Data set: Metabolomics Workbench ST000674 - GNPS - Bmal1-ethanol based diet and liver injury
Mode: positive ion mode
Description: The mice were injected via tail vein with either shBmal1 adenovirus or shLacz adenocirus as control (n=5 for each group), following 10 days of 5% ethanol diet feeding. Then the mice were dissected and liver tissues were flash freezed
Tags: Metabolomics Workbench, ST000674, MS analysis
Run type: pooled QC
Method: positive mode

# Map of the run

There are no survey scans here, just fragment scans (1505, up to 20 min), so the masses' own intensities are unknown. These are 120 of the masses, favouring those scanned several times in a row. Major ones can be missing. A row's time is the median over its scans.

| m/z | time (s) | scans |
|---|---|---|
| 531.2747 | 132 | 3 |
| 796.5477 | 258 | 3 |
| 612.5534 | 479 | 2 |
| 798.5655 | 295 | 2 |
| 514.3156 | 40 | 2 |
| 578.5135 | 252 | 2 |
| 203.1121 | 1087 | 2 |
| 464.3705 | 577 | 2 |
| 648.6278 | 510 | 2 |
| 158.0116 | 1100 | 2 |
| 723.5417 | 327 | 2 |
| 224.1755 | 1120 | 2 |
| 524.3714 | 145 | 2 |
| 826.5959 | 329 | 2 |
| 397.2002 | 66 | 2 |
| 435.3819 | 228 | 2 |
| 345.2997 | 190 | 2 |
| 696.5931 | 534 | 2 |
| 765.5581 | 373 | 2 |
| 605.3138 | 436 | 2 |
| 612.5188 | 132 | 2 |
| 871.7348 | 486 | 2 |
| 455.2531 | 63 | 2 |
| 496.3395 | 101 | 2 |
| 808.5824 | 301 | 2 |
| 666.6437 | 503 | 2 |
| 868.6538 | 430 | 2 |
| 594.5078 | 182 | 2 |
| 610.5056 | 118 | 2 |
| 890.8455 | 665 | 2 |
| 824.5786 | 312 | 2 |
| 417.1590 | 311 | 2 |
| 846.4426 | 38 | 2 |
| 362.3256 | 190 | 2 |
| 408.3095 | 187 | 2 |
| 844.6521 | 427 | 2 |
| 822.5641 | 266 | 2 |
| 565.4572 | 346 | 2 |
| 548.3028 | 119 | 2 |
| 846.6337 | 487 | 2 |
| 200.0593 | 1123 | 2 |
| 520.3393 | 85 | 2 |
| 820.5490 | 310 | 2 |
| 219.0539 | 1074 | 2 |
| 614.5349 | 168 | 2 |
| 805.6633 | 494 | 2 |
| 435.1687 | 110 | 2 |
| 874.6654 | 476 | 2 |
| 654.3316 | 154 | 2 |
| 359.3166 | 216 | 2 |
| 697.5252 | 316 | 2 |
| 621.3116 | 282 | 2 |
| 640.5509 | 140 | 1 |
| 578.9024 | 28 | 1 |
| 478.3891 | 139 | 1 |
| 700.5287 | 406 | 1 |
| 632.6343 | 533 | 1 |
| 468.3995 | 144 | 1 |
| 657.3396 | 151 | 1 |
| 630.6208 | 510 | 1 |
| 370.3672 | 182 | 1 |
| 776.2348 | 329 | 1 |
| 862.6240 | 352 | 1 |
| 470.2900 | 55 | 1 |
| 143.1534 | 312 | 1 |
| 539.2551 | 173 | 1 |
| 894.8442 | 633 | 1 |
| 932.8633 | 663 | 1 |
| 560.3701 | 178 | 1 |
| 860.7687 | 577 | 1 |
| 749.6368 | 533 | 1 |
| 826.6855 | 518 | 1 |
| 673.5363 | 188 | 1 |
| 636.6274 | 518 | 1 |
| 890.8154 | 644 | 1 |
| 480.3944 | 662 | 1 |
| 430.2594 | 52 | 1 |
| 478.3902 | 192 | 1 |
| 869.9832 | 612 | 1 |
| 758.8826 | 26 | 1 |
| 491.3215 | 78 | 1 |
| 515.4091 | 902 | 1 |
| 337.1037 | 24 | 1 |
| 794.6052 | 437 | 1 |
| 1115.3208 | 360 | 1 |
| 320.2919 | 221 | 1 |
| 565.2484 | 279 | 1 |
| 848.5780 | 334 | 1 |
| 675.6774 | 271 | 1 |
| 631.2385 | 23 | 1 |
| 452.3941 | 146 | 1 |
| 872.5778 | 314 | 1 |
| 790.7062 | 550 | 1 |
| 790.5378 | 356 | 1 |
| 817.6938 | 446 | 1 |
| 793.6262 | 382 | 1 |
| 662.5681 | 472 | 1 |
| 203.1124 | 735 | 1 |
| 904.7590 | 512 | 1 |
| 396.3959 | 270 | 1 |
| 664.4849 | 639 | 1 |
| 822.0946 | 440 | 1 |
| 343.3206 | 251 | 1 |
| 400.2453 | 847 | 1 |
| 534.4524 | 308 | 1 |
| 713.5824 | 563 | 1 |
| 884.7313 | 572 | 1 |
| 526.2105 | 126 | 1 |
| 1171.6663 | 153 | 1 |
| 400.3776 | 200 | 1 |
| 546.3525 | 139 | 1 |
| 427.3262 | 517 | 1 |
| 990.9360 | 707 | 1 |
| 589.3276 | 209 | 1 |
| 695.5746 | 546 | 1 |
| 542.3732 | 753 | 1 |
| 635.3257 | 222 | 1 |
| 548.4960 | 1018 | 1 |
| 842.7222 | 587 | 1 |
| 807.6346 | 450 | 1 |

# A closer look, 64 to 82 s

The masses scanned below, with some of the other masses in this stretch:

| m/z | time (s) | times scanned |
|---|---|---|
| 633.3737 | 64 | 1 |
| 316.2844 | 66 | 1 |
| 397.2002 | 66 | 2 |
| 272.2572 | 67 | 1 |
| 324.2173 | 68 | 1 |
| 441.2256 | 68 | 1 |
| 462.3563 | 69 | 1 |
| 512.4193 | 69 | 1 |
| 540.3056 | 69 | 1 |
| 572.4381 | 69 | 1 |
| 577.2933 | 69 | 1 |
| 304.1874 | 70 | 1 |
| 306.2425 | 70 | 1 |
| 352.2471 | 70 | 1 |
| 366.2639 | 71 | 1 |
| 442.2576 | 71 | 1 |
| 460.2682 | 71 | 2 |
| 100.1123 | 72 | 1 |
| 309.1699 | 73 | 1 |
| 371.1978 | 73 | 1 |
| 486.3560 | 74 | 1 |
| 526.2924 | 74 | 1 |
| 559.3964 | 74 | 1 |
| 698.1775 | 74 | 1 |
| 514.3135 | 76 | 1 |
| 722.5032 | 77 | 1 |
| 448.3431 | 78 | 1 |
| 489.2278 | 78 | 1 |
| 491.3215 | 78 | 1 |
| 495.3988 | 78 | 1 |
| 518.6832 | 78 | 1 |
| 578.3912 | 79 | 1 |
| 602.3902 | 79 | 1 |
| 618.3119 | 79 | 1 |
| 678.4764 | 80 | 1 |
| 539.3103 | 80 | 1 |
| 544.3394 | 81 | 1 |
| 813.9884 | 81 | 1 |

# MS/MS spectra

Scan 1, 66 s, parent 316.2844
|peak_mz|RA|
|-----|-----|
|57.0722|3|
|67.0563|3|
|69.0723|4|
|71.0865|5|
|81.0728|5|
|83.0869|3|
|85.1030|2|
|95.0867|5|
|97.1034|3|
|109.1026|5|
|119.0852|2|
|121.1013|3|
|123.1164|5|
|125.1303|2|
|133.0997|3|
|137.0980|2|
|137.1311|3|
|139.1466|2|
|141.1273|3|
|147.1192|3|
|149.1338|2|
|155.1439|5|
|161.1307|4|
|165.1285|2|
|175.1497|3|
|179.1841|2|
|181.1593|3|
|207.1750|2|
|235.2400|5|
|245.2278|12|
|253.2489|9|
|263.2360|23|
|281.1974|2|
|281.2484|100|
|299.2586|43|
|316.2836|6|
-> Ion C18H38NO3+, likely [M+NH4]+ of C18H34O3; structure open.
Possible structures for C18H34O3 [M+NH4]+ (probability): 10-Oxooctadecanoic acid, CCCCCCCCC(=O)CCCCCCCCC(=O)O 19%; FA 18:1+1O, CCCCCCCCC1OC1CCCCCCCC(=O)O 13%; 9-Oxooctadecanoic acid, CCCCCCCCCC(=O)CCCCCCCC(=O)O 10%; 8-oxo-octadecanoic acid, CCCCCCCCCCC(=O)CCCCCCC(=O)O 3%; 12-Oxooctadecanoic acid, CCCCCCC(=O)CCCCCCCCCCC(=O)O 3%; something else 52%
Peak assignments: 71.0865 C5H11+; 95.0867 C7H11+; 123.1164 C9H15+; 155.1439 C10H19O+; 245.2278 C18H29+; 263.2360 C18H31O+; 281.2484 C18H33O2+; 299.2586 C18H35O3+; 316.2836 precursor

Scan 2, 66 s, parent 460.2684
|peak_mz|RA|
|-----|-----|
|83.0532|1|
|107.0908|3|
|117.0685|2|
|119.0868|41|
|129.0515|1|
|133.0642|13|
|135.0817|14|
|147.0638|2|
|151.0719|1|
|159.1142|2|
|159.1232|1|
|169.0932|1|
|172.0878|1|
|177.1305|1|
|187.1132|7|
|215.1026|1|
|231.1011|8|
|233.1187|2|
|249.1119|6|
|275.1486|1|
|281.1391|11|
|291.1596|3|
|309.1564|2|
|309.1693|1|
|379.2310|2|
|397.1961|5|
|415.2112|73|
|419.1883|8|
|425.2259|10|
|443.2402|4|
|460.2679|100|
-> Ion C26H38NO6+, likely [M+NH4]+ of C26H34O6; structure open. This scan alone may not settle the call.
Peak assignments: 133.0642 C9H9O+; 187.1132 C13H15O+; 231.1011 C14H15O3+; 249.1119 C14H17O4+; 281.1391 C15H21O5+; 291.1596 C17H23O4+; 415.2112 C24H31O6+; 460.2679 precursor

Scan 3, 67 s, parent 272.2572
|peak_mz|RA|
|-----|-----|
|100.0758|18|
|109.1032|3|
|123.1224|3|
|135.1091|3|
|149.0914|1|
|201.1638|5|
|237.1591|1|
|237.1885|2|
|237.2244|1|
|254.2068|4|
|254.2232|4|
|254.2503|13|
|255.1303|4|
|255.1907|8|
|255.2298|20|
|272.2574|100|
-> Best ion formula, uncertain: C16H34NO2+. This scan alone may not settle the call.

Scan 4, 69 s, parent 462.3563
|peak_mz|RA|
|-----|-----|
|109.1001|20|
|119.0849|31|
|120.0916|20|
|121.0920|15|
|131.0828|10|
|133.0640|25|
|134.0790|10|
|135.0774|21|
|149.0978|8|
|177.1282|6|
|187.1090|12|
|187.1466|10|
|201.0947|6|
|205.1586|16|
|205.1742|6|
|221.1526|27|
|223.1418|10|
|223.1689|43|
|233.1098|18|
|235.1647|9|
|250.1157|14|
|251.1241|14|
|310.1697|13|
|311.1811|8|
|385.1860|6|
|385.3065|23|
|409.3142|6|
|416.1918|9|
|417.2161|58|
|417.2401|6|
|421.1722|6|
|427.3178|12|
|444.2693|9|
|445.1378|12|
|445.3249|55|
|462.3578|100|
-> Best ion formula, uncertain: C28H48NO4+.

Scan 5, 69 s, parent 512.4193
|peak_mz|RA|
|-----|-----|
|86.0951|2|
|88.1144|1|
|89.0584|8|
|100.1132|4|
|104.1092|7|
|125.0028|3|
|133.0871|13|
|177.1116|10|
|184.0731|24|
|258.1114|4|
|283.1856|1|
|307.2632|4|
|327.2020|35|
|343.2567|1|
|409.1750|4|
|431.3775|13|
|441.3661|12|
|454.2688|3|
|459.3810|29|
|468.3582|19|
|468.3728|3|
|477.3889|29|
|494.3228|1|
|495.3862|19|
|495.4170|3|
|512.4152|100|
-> Low-mass fragments fit 133.0871 C6H13O3+, 100.1132 C6H14N+.

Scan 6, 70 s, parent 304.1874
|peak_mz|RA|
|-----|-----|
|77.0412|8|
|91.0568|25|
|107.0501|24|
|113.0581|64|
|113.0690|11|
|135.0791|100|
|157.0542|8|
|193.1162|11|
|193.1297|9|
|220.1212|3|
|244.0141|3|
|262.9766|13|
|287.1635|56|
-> Low-mass fragments fit 107.0501 C7H7O+.

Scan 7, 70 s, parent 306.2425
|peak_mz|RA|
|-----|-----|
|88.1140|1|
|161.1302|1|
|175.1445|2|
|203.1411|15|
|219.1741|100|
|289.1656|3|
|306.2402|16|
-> Composition C19H32NO2+; not identified further. Likely class: Benzene and substituted derivatives.
Peak assignments: 219.1741 C15H23O+; 306.2402 precursor

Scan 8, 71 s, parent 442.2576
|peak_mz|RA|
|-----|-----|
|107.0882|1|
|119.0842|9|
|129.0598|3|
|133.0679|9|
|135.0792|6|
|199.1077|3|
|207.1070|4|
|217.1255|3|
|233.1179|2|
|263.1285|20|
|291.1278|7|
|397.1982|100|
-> Best ion formula, uncertain: C26H36NO5+. Another ion of the same compound would help confirm this.

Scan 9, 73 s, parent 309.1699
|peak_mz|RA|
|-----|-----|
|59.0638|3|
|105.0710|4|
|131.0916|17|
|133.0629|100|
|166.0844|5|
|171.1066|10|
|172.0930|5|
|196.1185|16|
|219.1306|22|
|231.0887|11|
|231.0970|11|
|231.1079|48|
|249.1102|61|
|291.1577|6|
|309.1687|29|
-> Best ion formula, uncertain: C17H25O5+. This scan alone may not settle the call.

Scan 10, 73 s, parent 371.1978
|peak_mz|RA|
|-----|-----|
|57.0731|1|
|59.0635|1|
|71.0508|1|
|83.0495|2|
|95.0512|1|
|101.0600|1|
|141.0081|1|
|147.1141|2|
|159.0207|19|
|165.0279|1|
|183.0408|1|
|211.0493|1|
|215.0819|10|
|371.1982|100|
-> Likely metal adduct ion.

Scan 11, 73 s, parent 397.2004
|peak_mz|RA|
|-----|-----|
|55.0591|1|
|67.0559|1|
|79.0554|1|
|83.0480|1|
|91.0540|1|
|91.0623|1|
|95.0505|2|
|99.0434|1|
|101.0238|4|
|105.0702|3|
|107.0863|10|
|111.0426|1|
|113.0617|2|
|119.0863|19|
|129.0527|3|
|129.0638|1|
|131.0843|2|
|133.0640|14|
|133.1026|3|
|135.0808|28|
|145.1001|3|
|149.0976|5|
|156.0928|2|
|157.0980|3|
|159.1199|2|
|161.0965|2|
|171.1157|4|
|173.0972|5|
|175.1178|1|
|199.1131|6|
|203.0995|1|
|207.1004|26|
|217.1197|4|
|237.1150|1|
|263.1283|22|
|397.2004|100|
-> Best ion formula, uncertain: C24H29O5+.
Possible structures for C24H30O6 [M+H-H2O]+ (probability): Dimethyldibenzylidene sorbitol, Cc1ccc(C2OC3COC(c4ccc(C)c(C)c4)OC3C(C(O)CO)O2)cc1C 10%; Cc1cc(C)cc(C2OC3COC(c4cc(C)cc(C)c4)OC3C(C(O)CO)O2)c1 3%; something else 87%
Peak assignments: 101.0238 C4H5O3+; 105.0702 C8H9+; 107.0863 C8H11+; 119.0863 C9H11+; 133.0640 C9H9O+; 135.0808 C9H11O+; 161.0965 C11H13O+; 173.0972 C12H13O+; 199.1131 C14H15O+; 207.1004 C12H15O3+; 263.1283 C15H19O4+; 397.2004 precursor

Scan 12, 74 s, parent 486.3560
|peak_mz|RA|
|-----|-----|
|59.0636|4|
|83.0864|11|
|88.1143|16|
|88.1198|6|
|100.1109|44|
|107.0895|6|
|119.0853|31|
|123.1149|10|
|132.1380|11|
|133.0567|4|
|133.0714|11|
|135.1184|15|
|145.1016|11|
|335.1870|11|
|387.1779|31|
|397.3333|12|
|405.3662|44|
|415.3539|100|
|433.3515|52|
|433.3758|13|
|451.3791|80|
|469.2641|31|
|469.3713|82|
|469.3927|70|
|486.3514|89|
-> Low-mass fragments fit 145.1016 C11H13+, 132.1380 C7H18NO+, 119.0853 C9H11+, 83.0864 C6H11+.

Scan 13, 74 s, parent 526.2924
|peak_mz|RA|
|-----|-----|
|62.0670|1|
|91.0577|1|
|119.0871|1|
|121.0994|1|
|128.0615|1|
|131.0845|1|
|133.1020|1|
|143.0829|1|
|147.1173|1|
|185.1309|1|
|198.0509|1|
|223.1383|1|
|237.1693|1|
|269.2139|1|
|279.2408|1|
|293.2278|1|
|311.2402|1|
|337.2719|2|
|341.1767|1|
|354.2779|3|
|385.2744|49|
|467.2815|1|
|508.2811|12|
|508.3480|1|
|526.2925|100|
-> Level 3: LPE 22:6 | C27H44NO7P | [M+H]+.
Peak assignments: 385.2744 C25H37O3+; 508.2811 C27H43NO6P+; 526.2925 precursor

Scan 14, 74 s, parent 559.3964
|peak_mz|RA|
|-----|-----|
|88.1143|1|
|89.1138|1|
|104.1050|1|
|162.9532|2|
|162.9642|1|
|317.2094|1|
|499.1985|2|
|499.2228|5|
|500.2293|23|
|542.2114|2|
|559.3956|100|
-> Best ion formula, uncertain: C32H56NaO6+. Another ion of the same compound would help confirm this.

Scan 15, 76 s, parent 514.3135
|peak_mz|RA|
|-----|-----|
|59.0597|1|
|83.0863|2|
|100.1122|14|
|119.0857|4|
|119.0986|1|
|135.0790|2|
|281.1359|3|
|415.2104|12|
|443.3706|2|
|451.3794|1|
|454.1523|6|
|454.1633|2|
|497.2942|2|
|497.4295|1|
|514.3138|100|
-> Low-mass fragments fit 119.0857 C9H11+, 100.1122 C6H14N+, 83.0863 C6H11+.

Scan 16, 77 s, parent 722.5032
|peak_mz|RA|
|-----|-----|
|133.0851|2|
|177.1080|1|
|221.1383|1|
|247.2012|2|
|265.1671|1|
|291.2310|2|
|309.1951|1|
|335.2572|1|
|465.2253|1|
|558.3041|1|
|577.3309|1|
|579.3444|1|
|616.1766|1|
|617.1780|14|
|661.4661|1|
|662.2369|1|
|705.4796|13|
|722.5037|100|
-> Ion C37H72NO12+, likely [M+NH4]+ of C37H68O12; structure open.
Possible structures for C37H68O12 [M+NH4]+ (probability): CCCCCCCCCc1ccc(OCCOCCOCCOCCOCCOCCOCCOCCOCCOCCOCCO)cc1 46%; CCCCCCC(C)(C)c1ccc(OCCOCCOCCOCCOCCOCCOCCOCCOCCOCCOCCO)cc1 4%; CCC(C)CCC(CC)c1ccc(OCCOCCOCCOCCOCCOCCOCCOCCOCCOCCOCCO)cc1 4%; CCCCCCCCCc1ccccc1OCCOCCOCCOCCOCCOCCOCCOCCOCCOCCOCCO (in silico) 3%; something else 43%
Peak assignments: 133.0851 C6H13O3+; 221.1383 C10H21O5+; 291.2310 C19H31O2+; 335.2572 C21H35O3+; 705.4796 C37H69O12+; 722.5037 precursor

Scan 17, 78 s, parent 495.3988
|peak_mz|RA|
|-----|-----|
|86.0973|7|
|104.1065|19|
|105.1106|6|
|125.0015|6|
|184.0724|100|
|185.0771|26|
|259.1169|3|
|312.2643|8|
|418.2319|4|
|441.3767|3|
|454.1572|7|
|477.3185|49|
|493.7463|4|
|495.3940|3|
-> Low-mass fragments fit 104.1065 C5H14NO+, 86.0973 C5H12N+.

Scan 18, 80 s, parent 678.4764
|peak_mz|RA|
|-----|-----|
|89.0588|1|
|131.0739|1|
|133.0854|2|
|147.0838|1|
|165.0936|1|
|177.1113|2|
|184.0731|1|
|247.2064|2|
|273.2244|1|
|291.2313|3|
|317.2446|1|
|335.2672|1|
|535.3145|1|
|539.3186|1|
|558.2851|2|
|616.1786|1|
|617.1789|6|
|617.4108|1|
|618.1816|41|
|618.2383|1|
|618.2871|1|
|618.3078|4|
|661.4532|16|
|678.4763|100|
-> Best ion formula, uncertain: C35H68NO11+.

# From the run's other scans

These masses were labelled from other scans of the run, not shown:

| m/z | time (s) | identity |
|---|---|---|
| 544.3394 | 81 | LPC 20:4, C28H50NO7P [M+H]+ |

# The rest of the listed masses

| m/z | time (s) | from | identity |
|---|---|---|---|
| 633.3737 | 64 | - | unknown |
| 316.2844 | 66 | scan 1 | probably C18H34O3 [M+NH4]+ |
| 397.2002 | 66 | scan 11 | tentatively C24H29O5+ |
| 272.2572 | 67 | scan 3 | tentatively C16H34NO2+ |
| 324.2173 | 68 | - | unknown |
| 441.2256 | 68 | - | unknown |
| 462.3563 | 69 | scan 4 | tentatively C28H48NO4+ |
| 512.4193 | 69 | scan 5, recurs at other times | unknown (perhaps background, or a peak's tail) |
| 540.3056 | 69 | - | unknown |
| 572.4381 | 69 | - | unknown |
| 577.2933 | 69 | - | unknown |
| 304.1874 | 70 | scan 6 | unknown |
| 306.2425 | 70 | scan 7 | C19H32NO2+ |
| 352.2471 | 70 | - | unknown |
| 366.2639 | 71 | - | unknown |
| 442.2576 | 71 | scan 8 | tentatively C26H36NO5+ |
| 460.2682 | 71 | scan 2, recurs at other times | probably C26H34O6 [M+NH4]+ (perhaps background, or a peak's tail) |
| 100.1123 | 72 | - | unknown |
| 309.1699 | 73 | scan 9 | tentatively C17H25O5+ |
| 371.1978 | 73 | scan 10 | probably a metal adduct ion |
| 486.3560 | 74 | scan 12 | unknown |
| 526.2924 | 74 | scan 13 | LPE 22:6, C27H44NO7P [M+H]+ |
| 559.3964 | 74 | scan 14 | tentatively C32H56NaO6+ |
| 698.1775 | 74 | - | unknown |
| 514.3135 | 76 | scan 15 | unknown |
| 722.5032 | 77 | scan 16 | probably C37H68O12 [M+NH4]+ |
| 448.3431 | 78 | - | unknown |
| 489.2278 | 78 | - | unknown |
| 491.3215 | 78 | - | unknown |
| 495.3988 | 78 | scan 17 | unknown |
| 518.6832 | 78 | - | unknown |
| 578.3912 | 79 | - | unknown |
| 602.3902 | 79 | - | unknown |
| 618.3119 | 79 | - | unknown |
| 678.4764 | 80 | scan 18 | tentatively C35H68NO11+ |
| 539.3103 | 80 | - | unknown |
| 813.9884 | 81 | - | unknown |